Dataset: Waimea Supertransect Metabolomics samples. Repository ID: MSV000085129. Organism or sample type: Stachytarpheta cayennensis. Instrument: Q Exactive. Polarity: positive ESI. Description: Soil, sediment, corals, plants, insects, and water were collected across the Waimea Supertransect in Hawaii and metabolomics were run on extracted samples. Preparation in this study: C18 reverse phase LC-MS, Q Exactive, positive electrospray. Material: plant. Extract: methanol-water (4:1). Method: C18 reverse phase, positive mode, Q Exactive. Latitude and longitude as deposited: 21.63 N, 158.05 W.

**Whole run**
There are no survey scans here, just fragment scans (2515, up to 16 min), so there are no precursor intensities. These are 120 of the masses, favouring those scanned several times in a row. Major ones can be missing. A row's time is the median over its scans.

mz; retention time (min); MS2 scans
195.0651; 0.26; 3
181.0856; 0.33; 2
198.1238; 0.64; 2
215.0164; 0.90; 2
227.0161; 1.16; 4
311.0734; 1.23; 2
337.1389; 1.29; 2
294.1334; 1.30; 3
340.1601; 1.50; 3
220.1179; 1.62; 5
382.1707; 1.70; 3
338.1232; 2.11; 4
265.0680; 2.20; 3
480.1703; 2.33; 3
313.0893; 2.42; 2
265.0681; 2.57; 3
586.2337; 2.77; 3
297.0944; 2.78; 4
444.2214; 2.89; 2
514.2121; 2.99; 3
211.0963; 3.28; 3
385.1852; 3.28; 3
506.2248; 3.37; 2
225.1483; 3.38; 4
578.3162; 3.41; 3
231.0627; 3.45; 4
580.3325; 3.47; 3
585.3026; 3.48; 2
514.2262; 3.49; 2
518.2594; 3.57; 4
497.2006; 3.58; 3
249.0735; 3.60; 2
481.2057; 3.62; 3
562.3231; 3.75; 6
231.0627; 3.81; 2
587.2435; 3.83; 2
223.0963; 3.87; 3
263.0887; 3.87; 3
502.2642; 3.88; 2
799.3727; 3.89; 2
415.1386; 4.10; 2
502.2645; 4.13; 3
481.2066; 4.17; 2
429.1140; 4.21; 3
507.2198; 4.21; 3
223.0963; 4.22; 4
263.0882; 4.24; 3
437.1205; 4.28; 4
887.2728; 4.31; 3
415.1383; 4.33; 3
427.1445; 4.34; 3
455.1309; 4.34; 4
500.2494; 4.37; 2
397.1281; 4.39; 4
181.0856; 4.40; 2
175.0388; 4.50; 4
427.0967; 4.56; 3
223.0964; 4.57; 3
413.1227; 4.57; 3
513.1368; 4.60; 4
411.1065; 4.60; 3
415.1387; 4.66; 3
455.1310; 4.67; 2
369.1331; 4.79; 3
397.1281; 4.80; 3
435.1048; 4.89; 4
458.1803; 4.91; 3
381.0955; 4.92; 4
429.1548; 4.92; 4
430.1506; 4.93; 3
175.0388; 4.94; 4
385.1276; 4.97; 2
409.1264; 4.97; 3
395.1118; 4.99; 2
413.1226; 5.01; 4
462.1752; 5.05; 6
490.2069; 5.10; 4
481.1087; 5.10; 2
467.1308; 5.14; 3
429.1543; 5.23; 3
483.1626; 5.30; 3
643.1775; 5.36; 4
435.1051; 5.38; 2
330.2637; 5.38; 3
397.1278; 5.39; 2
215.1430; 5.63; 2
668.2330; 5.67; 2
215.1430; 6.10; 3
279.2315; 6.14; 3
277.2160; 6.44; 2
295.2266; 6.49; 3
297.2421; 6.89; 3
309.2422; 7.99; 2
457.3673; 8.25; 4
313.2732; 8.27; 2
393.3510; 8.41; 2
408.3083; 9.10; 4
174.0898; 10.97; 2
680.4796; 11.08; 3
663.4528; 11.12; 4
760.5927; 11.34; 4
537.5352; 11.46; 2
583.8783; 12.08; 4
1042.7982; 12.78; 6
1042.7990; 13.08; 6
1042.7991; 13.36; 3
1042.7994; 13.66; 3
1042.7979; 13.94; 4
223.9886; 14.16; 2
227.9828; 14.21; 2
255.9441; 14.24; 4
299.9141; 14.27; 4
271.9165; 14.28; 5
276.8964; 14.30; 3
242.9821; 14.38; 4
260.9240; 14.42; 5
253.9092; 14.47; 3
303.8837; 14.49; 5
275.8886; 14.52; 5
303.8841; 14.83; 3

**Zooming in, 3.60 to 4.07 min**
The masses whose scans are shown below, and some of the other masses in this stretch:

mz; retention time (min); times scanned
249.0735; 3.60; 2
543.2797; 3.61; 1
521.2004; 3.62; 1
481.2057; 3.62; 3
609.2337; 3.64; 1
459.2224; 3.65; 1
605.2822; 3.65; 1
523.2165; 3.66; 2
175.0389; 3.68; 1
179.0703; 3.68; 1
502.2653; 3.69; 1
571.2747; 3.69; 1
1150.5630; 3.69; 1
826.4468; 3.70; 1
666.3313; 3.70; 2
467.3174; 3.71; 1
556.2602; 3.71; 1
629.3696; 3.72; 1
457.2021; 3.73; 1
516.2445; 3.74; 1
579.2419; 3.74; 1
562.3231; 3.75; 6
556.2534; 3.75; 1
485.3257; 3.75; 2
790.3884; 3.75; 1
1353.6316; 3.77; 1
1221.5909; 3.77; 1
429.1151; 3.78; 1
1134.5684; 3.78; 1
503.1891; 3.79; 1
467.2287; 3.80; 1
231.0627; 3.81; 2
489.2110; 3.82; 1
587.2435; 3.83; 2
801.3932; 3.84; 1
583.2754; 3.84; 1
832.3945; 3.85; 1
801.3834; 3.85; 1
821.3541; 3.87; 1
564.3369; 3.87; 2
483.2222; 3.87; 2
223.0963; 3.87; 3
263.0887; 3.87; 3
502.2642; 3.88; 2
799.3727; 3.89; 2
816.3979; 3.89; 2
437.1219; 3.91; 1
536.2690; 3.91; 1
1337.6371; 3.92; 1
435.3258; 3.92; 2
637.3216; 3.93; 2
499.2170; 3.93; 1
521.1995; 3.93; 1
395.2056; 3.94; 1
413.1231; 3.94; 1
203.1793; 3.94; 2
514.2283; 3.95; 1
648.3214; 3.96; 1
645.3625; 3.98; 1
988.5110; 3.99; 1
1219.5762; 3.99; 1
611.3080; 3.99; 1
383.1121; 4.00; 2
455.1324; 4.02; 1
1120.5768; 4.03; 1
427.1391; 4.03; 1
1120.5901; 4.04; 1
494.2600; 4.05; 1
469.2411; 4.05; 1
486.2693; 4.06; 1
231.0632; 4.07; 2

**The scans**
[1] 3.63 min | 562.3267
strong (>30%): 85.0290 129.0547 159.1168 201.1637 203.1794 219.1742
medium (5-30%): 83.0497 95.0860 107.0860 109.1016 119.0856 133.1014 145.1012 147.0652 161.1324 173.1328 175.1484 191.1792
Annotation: Tentative formulas, best first: C33H44N3O5+ 0.35. Low-mass fragments fit 173.1328 C13H17+, 161.1324 C12H17+, 159.1168 C12H15+, 147.0652 C6H11O4+, 145.1012 C11H13+, 133.1014 C10H13+, 129.0547 C6H9O3+, 119.0856 C9H11+, 109.1016 C8H13+, 107.0860 C8H11+, 95.0860 C7H11+, 85.0290 C4H5O2+, 83.0497 C5H7O+.

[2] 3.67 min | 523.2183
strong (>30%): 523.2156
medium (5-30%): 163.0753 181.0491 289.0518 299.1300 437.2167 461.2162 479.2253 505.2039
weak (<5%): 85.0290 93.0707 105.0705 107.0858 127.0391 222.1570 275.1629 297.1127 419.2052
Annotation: Low-mass fragments fit 127.0391 C6H7O3+, 107.0858 C8H11+, 105.0705 C8H9+, 85.0290 C4H5O2+.

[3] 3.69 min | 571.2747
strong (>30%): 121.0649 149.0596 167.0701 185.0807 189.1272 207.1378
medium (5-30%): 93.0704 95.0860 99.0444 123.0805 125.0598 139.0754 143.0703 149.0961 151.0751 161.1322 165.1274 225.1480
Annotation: Tentative composition C28H43O12+.
Fragment ions: 93.0704 C7H9+; 95.0860 C7H11+; 99.0444 C5H7O2+; 121.0649 C8H9O+; 123.0805 C8H11O+; 125.0598 C7H9O2+; 139.0754 C8H11O2+; 143.0703 C7H11O3+; 149.0596 C9H9O2+; 149.0961 C10H13O+; 151.0751 C9H11O2+; 161.1322 C12H17+; 165.1274 C11H17O+; 167.0701 C9H11O3+; 185.0807 C9H13O4+; 189.1272 C13H17O+; 207.1378 C13H19O2+; 225.1480 C13H21O3+

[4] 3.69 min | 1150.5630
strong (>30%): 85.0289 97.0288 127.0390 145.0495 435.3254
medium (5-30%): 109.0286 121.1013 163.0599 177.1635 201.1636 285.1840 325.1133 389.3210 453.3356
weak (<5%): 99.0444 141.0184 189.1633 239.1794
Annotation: C54H88NO25+; most likely C54H84O25 as [M+NH4]+. No structure assigned.
Fragment ions: 85.0289 C4H5O2+; 97.0288 C5H5O2+; 99.0444 C5H7O2+; 109.0286 C6H5O2+; 121.1013 C9H13+; 127.0390 C6H7O3+; 141.0184 C6H5O4+; 145.0495 C6H9O4+; 163.0599 C6H11O5+; 177.1635 C13H21+; 189.1633 C14H21+; 201.1636 C15H21+; 239.1794 C18H23+; 325.1133 C12H21O10+; 389.3210 C29H41+; 435.3254 C30H43O2+; 453.3356 C30H45O3+

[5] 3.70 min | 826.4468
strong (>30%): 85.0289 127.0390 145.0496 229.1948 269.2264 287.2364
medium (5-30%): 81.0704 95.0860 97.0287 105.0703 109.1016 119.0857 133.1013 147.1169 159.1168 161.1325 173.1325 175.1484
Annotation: Low-mass fragments fit 173.1325 C13H17+, 161.1325 C12H17+, 159.1168 C12H15+, 147.1169 C11H15+, 145.0496 C6H9O4+, 133.1013 C10H13+, 127.0390 C6H7O3+, 119.0857 C9H11+, 109.1016 C8H13+, 105.0703 C8H9+, 97.0287 C5H5O2+, 95.0860 C7H11+, 85.0289 C4H5O2+, 81.0704 C6H9+.

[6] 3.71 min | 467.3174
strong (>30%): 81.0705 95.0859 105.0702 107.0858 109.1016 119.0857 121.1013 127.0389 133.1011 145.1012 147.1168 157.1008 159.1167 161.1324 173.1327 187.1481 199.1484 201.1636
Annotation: The ion is C30H43O4+. Likely class: Prenol lipids.
Fragment ions: 81.0705 C6H9+; 95.0859 C7H11+; 105.0702 C8H9+; 107.0858 C8H11+; 109.1016 C8H13+; 119.0857 C9H11+; 121.1013 C9H13+; 127.0389 C6H7O3+; 133.1011 C10H13+; 145.1012 C11H13+; 147.1168 C11H15+; 157.1008 C12H13+; 159.1167 C12H15+; 161.1324 C12H17+; 173.1327 C13H17+; 187.1481 C14H19+; 199.1484 C15H19+; 201.1636 C15H21+

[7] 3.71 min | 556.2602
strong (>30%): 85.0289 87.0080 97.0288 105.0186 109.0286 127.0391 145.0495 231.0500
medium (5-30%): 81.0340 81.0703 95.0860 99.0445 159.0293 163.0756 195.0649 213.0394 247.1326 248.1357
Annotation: C23H42NO14+; most likely C23H38O14 as [M+NH4]+. No structure assigned.
Fragment ions: 81.0340 C5H5O+; 81.0703 C6H9+; 85.0289 C4H5O2+; 87.0080 C3H3O3+; 95.0860 C7H11+; 97.0288 C5H5O2+; 99.0445 C5H7O2+; 105.0186 C3H5O4+; 109.0286 C6H5O2+; 127.0391 C6H7O3+; 145.0495 C6H9O4+; 159.0293 C6H7O5+; 163.0756 C10H11O2+; 195.0649 C10H11O4+; 213.0394 C9H9O6+; 231.0500 C9H11O7+; 247.1326 C15H19O3+

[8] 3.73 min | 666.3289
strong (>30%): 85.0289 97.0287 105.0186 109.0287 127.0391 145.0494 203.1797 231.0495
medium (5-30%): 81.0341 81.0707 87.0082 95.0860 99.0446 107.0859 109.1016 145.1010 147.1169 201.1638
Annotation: Tentative formulas, best first: C37H48NO10+ 0.09. Low-mass fragments fit 147.1169 C11H15+, 145.1010 C11H13+, 127.0391 C6H7O3+, 109.1016 C8H13+, 109.0287 C6H5O2+, 107.0859 C8H11+, 105.0186 C3H5O4+, 99.0446 C5H7O2+, 97.0287 C5H5O2+, 95.0860 C7H11+, 87.0082 C3H3O3+, 85.0289 C4H5O2+, 81.0341 C5H5O+.

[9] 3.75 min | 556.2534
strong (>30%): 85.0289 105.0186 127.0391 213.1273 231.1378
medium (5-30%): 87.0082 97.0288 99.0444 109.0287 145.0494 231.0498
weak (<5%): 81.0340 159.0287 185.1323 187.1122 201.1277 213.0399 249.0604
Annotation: Tentative composition C30H38NO9+. Another ion of the same compound would help confirm this.
Fragment ions: 81.0340 C5H5O+; 85.0289 C4H5O2+; 87.0082 C3H3O3+; 97.0288 C5H5O2+; 99.0444 C5H7O2+; 105.0186 C3H5O4+; 109.0287 C6H5O2+; 127.0391 C6H7O3+; 145.0494 C6H9O4+; 159.0287 C6H7O5+; 185.1323 C14H17+; 213.1273 C15H17O+; 231.0498 C9H11O7+; 231.1378 C15H19O2+

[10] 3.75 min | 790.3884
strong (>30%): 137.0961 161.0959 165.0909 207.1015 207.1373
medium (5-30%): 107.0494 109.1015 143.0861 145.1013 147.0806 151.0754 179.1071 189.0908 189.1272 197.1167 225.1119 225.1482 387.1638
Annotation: Low-mass fragments fit 161.0959 C11H13O+, 145.1013 C11H13+, 143.0861 C11H11+, 137.0961 C9H13O+, 109.1015 C8H13+, 107.0494 C7H7O+.

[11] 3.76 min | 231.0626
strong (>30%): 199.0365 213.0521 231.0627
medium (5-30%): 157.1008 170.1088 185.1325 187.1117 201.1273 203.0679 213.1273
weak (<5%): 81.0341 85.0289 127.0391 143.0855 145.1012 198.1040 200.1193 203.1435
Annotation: C11H12NaO4+; most likely C11H12O4 as [M+Na]+. No structure assigned. This scan alone may not settle the call.
Fragment ions: 199.0365 C10H8NaO3+ (loss of CH4O); 203.0679 C10H12NaO3+ (loss of CO); 213.0521 C11H10NaO3+ (loss of H2O); 231.0627 C11H12NaO4+ (precursor)

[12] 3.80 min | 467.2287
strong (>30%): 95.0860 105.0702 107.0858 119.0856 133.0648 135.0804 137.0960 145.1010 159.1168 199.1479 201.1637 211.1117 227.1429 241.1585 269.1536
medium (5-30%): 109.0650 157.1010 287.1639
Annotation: Tentative composition C24H35O9+. This scan alone may not settle the call.
Fragment ions: 95.0860 C7H11+; 105.0702 C8H9+; 107.0858 C8H11+; 109.0650 C7H9O+; 119.0856 C9H11+; 133.0648 C9H9O+; 135.0804 C9H11O+; 137.0960 C9H13O+; 145.1010 C11H13+; 157.1010 C12H13+; 159.1168 C12H15+; 199.1479 C15H19+; 201.1637 C15H21+; 211.1117 C15H15O+; 227.1429 C16H19O+; 241.1585 C17H21O+; 269.1536 C18H21O2+ (loss of C6H14O7); 287.1639 C18H23O3+ (loss of C6H12O6)

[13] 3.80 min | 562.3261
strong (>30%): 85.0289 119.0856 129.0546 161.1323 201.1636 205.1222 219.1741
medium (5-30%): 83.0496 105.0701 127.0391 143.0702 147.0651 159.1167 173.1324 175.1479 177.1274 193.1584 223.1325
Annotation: Low-mass fragments fit 173.1324 C13H17+, 161.1323 C12H17+, 159.1167 C12H15+, 143.0702 C7H11O3+, 129.0546 C6H9O3+, 127.0391 C6H7O3+, 119.0856 C9H11+, 105.0701 C8H9+, 85.0289 C4H5O2+, 83.0496 C5H7O+.

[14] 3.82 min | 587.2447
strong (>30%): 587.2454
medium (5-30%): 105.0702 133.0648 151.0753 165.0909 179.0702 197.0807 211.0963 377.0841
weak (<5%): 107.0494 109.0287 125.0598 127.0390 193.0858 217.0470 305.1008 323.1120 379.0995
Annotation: Tentative composition C29H40NaO11+. This scan alone may not settle the call.
Fragment ions: 105.0702 C8H9+; 107.0494 C7H7O+; 109.0287 C6H5O2+; 125.0598 C7H9O2+; 127.0390 C6H7O3+; 133.0648 C9H9O+; 151.0753 C9H11O2+; 165.0909 C10H13O2+; 179.0702 C10H11O3+; 193.0858 C11H13O3+; 197.0807 C10H13O4+; 211.0963 C11H15O4+; 217.0470 C10H10NaO4+; 305.1008 C14H18NaO6+; 323.1120 C16H19O7+; 377.0841 C16H18NaO9+; 379.0995 C16H20NaO9+; 587.2454 C29H40NaO11+ (precursor)

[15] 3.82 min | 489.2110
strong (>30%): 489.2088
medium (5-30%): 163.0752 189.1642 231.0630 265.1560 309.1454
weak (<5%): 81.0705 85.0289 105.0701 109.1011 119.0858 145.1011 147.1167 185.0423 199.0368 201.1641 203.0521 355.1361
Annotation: Tentative composition C24H34NaO9+. Another ion of the same compound would help confirm this.
Fragment ions: 81.0705 C6H9+; 85.0289 C4H5O2+; 105.0701 C8H9+; 109.1011 C8H13+; 119.0858 C9H11+; 145.1011 C11H13+; 147.1167 C11H15+; 163.0752 C10H11O2+; 185.0423 C6H10NaO5+; 189.1642 C14H21+; 199.0368 C10H8NaO3+; 201.1641 C15H21+; 203.0521 C6H12NaO6+; 231.0630 C11H12NaO4+; 265.1560 C17H22NaO+; 355.1361 C15H24NaO8+ (loss of C9H10O); 489.2088 C24H34NaO9+ (precursor)

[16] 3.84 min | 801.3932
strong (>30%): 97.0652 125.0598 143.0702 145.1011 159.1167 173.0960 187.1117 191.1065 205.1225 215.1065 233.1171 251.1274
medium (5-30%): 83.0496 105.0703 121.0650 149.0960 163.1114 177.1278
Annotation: Low-mass fragments fit 159.1167 C12H15+, 149.0960 C10H13O+, 145.1011 C11H13+, 143.0702 C7H11O3+, 125.0598 C7H9O2+, 121.0650 C8H9O+, 105.0703 C8H9+, 97.0652 C6H9O+, 83.0496 C5H7O+.

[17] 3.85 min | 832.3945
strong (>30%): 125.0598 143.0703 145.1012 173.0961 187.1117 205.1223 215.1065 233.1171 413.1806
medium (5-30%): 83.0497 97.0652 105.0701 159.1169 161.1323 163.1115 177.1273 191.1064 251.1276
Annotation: Low-mass fragments fit 163.1115 C11H15O+, 161.1323 C12H17+, 159.1169 C12H15+, 145.1012 C11H13+, 143.0703 C7H11O3+, 125.0598 C7H9O2+, 105.0701 C8H9+, 97.0652 C6H9O+, 83.0497 C5H7O+.

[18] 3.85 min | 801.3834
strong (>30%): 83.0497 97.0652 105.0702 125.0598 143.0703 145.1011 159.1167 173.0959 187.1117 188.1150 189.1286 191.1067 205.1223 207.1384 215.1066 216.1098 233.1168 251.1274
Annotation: Low-mass fragments fit 159.1167 C12H15+, 145.1011 C11H13+, 143.0703 C7H11O3+, 125.0598 C7H9O2+, 105.0702 C8H9+, 97.0652 C6H9O+, 83.0497 C5H7O+.

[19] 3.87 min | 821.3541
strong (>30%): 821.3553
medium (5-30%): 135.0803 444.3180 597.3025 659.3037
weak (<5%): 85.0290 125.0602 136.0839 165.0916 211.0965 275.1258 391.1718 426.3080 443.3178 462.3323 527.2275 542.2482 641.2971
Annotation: Tentative composition C39H58NaO17+. This scan alone may not settle the call.
Fragment ions: 85.0290 C4H5O2+; 125.0602 C7H9O2+; 135.0803 C9H11O+; 165.0916 C10H13O2+; 211.0965 C11H15O4+; 275.1258 C14H20NaO4+; 443.3178 C28H43O4+; 542.2482 C28H39NaO9+•; 597.3025 C32H46NaO9+; 659.3037 C33H48NaO12+ (loss of C6H10O5); 821.3553 C39H58NaO17+ (precursor)

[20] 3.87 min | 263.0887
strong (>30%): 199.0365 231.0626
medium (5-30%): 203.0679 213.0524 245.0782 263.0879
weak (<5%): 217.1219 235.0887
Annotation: C12H16NaO5+; most likely C12H16O5 as [M+Na]+. No structure assigned. This scan alone may not settle the call.
Fragment ions: 203.0679 C10H12NaO3+ (loss of C2H4O2); 231.0626 C11H12NaO4+ (loss of CH4O); 245.0782 C12H14NaO4+ (loss of H2O); 263.0879 C12H16NaO5+ (precursor)

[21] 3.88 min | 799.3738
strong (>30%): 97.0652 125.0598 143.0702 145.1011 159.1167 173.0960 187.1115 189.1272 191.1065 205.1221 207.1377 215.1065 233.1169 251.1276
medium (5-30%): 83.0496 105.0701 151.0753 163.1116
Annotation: Tentative composition C39H59O17+. Another ion of the same compound would help confirm this.
Fragment ions: 83.0496 C5H7O+; 97.0652 C6H9O+; 105.0701 C8H9+; 125.0598 C7H9O2+; 143.0702 C7H11O3+; 145.1011 C11H13+; 151.0753 C9H11O2+; 159.1167 C12H15+; 163.1116 C11H15O+; 173.0960 C12H13O+; 187.1115 C13H15O+; 189.1272 C13H17O+; 191.1065 C12H15O2+; 205.1221 C13H17O2+; 207.1377 C13H19O2+; 215.1065 C14H15O2+; 233.1169 C14H17O3+; 251.1276 C14H19O4+

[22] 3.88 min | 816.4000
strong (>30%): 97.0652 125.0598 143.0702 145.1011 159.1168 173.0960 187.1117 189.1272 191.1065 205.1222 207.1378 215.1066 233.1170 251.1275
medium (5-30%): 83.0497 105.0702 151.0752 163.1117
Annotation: Tentative composition C39H62NO17+. Another ion of the same compound would help confirm this.
Fragment ions: 83.0497 C5H7O+; 97.0652 C6H9O+; 105.0702 C8H9+; 125.0598 C7H9O2+; 143.0702 C7H11O3+; 145.1011 C11H13+; 151.0752 C9H11O2+; 159.1168 C12H15+; 163.1117 C11H15O+; 173.0960 C12H13O+; 187.1117 C13H15O+; 189.1272 C13H17O+; 191.1065 C12H15O2+; 205.1222 C13H17O2+; 207.1378 C13H19O2+; 215.1066 C14H15O2+; 233.1170 C14H17O3+; 251.1275 C14H19O4+

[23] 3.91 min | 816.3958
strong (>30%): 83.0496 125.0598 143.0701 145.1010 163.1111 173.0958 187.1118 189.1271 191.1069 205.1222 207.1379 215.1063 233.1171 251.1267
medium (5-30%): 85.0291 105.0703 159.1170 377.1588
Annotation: Low-mass fragments fit 159.1170 C12H15+, 145.1010 C11H13+, 143.0701 C7H11O3+, 125.0598 C7H9O2+, 105.0703 C8H9+, 85.0291 C4H5O2+, 83.0496 C5H7O+.

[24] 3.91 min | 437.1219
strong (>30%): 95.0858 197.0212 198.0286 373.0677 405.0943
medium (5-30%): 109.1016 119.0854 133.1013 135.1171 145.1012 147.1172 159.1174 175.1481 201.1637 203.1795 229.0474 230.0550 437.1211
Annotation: C22H22NaO8+; most likely C22H22O8 as [M+Na]+. No structure assigned.
Fragment ions: 95.0858 C7H11+; 109.1016 C8H13+; 119.0854 C9H11+; 133.1013 C10H13+; 135.1171 C10H15+; 145.1012 C11H13+; 147.1172 C11H15+; 159.1174 C12H15+; 197.0212 C10H6NaO3+; 198.0286 C10H7NaO3+•; 229.0474 C11H10NaO4+; 230.0550 C11H11NaO4+•; 405.0943 C21H18NaO7+ (loss of CH4O); 437.1211 C22H22NaO8+ (precursor)

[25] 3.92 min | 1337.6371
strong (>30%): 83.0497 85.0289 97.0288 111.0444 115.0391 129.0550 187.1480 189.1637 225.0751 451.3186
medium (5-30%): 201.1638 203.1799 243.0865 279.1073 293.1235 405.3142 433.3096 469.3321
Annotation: The ion is C63H101O30+.
Fragment ions: 83.0497 C5H7O+; 85.0289 C4H5O2+; 97.0288 C5H5O2+; 111.0444 C6H7O2+; 115.0391 C5H7O3+; 129.0550 C6H9O3+; 187.1480 C14H19+; 189.1637 C14H21+; 201.1638 C15H21+; 203.1799 C15H23+; 225.0751 C11H13O5+; 243.0865 C11H15O6+; 279.1073 C11H19O8+; 293.1235 C12H21O8+; 433.3096 C30H41O2+; 469.3321 C30H45O4+

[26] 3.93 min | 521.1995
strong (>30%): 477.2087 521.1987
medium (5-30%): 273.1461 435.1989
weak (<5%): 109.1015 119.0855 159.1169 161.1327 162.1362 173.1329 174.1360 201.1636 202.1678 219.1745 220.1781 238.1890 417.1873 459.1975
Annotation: C24H34NaO11+; most likely C24H34O11 as [M+Na]+. No structure assigned. This scan alone may not settle the call.
Fragment ions: 109.1015 C8H13+; 173.1329 C13H17+; 201.1636 C15H21+; 219.1745 C15H23O+; 273.1461 C15H22NaO3+; 435.1989 C21H32NaO8+ (loss of C3H2O3); 477.2087 C23H34NaO9+ (loss of CO2); 521.1987 C24H34NaO11+ (precursor)

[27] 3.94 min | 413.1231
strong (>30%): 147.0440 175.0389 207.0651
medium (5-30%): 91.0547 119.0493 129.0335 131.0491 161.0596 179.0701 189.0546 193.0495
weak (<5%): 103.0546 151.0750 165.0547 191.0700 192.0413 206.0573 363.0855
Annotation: The ion is C22H21O8+.
Fragment ions: 91.0547 C7H7+; 119.0493 C8H7O+; 129.0335 C9H5O+; 131.0491 C9H7O+; 147.0440 C9H7O2+; 161.0596 C10H9O2+; 165.0547 C9H9O3+; 175.0389 C10H7O3+; 179.0701 C10H11O3+; 189.0546 C11H9O3+; 193.0495 C10H9O4+; 207.0651 C11H11O4+

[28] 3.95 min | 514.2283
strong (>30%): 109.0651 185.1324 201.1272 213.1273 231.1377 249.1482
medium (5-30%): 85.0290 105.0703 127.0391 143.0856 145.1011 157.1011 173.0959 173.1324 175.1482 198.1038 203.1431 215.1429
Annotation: C24H36NO11+; most likely C24H32O11 as [M+NH4]+. No structure assigned.
Fragment ions: 85.0290 C4H5O2+; 105.0703 C8H9+; 109.0651 C7H9O+; 127.0391 C6H7O3+; 143.0856 C11H11+; 145.1011 C11H13+; 157.1011 C12H13+; 173.0959 C12H13O+; 173.1324 C13H17+; 175.1482 C13H19+; 185.1324 C14H17+; 198.1038 C14H14O+•; 201.1272 C14H17O+; 203.1431 C14H19O+; 213.1273 C15H17O+; 215.1429 C15H19O+; 231.1377 C15H19O2+; 249.1482 C15H21O3+

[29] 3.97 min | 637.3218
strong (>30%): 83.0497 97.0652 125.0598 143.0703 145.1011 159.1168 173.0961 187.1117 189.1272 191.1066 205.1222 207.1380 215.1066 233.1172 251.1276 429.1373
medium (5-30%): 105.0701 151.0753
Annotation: Tentative formulas, best first: C33H49O12+ 0.84. The first would be C33H48O12 as [M+H]+. If C33H49O12+: assigned ions: 251.1276 C14H19O4+, 233.1172 C14H17O3+, 215.1066 C14H15O2+, 207.1380 C13H19O2+, 205.1222 C13H17O2+, 191.1066 C12H15O2+, 189.1272 C13H17O+, 187.1117 C13H15O+, 173.0961 C12H13O+, 159.1168 C12H15+, 151.0753 C9H11O2+, 145.1011 C11H13+, 143.0703 C7H11O3+, 125.0598 C7H9O2+, 105.0701 C8H9+, 97.0652 C6H9O+, 83.0497 C5H7O+.

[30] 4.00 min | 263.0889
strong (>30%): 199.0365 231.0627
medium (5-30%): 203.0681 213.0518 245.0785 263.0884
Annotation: Tentative composition C12H16NaO5+. May be an in-source fragment.
Fragment ions: 203.0681 C10H12NaO3+ (loss of C2H4O2); 231.0627 C11H12NaO4+ (loss of CH4O); 245.0785 C12H14NaO4+ (loss of H2O); 263.0884 C12H16NaO5+ (precursor)

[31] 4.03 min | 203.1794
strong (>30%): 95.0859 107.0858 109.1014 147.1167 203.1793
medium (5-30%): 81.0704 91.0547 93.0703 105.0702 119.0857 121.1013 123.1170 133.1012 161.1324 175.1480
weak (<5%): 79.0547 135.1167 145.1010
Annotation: The ion is C15H23+.
Fragment ions: 79.0547 C6H7+ (loss of C9H16); 81.0704 C6H9+ (loss of C9H14); 91.0547 C7H7+ (loss of C8H16); 93.0703 C7H9+ (loss of C8H14); 95.0859 C7H11+ (loss of C8H12); 105.0702 C8H9+ (loss of C7H14); 107.0858 C8H11+ (loss of C7H12); 109.1014 C8H13+ (loss of C7H10); 119.0857 C9H11+ (loss of C6H12); 121.1013 C9H13+ (loss of C6H10); 123.1170 C9H15+ (loss of C6H8); 133.1012 C10H13+ (loss of C5H10); 135.1167 C10H15+ (loss of C5H8); 147.1167 C11H15+ (loss of C4H8); 161.1324 C12H17+ (loss of C3H6); 175.1480 C13H19+ (loss of C2H4); 203.1793 C15H23+ (precursor)

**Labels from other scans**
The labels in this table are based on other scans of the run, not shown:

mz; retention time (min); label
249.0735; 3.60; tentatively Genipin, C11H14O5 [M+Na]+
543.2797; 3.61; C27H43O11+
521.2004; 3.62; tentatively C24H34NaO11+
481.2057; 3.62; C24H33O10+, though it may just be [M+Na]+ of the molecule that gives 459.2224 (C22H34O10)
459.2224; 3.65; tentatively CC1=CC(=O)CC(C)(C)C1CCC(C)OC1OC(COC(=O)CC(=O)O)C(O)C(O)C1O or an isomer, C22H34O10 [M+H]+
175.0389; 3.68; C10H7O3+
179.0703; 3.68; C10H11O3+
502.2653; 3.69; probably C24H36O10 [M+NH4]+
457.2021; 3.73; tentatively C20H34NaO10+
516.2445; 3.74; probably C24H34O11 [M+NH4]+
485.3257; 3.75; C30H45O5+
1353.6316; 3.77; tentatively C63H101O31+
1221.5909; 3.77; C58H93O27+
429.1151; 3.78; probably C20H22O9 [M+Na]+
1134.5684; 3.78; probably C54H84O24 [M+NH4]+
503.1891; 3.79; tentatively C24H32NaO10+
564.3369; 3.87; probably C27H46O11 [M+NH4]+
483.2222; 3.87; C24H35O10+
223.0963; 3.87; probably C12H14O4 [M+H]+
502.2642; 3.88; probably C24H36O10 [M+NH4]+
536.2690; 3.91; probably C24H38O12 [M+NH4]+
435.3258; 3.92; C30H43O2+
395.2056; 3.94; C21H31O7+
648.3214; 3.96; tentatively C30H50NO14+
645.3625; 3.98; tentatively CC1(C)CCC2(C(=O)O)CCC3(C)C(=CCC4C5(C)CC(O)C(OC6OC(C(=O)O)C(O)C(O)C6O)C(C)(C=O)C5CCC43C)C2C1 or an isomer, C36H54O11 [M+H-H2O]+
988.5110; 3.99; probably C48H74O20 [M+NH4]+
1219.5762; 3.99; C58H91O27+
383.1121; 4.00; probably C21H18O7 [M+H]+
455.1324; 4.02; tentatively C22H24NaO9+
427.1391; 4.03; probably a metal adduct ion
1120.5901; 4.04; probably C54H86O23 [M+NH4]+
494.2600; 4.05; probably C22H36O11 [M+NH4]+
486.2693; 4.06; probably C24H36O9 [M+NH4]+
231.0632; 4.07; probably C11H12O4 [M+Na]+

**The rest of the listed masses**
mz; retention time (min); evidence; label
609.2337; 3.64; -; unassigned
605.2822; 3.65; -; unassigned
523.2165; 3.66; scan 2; unassigned
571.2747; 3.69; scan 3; tentatively C28H43O12+
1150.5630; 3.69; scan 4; probably C54H84O25 [M+NH4]+
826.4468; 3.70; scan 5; unassigned
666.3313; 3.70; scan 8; unassigned
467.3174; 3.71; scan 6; C30H43O4+
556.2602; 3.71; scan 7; probably C23H38O14 [M+NH4]+
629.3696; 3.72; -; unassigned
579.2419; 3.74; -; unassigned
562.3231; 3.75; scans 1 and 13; unassigned
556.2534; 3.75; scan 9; tentatively C30H38NO9+
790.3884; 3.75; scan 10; unassigned
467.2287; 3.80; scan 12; tentatively C24H35O9+
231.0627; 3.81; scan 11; probably C11H12O4 [M+Na]+
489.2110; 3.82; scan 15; tentatively C24H34NaO9+
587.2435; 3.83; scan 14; tentatively C29H40NaO11+
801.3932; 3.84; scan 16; unassigned
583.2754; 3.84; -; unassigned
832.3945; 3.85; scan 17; unassigned
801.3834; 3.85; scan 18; unassigned
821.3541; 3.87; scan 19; tentatively C39H58NaO17+
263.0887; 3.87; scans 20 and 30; probably C12H16O5 [M+Na]+
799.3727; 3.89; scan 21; tentatively C39H59O17+
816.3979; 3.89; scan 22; tentatively C39H62NO17+
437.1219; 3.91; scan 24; probably C22H22O8 [M+Na]+
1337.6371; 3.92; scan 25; C63H101O30+
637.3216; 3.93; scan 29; unassigned
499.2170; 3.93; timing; probably [M+H]+ of the molecule that gives 521.1995 (C24H34O11)
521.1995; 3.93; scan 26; probably C24H34O11 [M+Na]+
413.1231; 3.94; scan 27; C22H21O8+
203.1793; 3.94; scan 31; C15H23+
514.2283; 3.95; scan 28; probably C24H32O11 [M+NH4]+
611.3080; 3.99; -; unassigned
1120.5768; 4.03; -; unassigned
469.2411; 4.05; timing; probably [M+H]+ of the molecule that gives 486.2693 (C24H36O9)

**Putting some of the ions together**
- At 3.93 min, 2 masses probably come from one molecule, C24H34O11: 521.1995 [M+Na]+ and 499.2170 [M+H]+.
- At 4.06 min, 2 masses probably come from one molecule, C24H36O9: 486.2693 [M+NH4]+ and 469.2411 [M+H]+.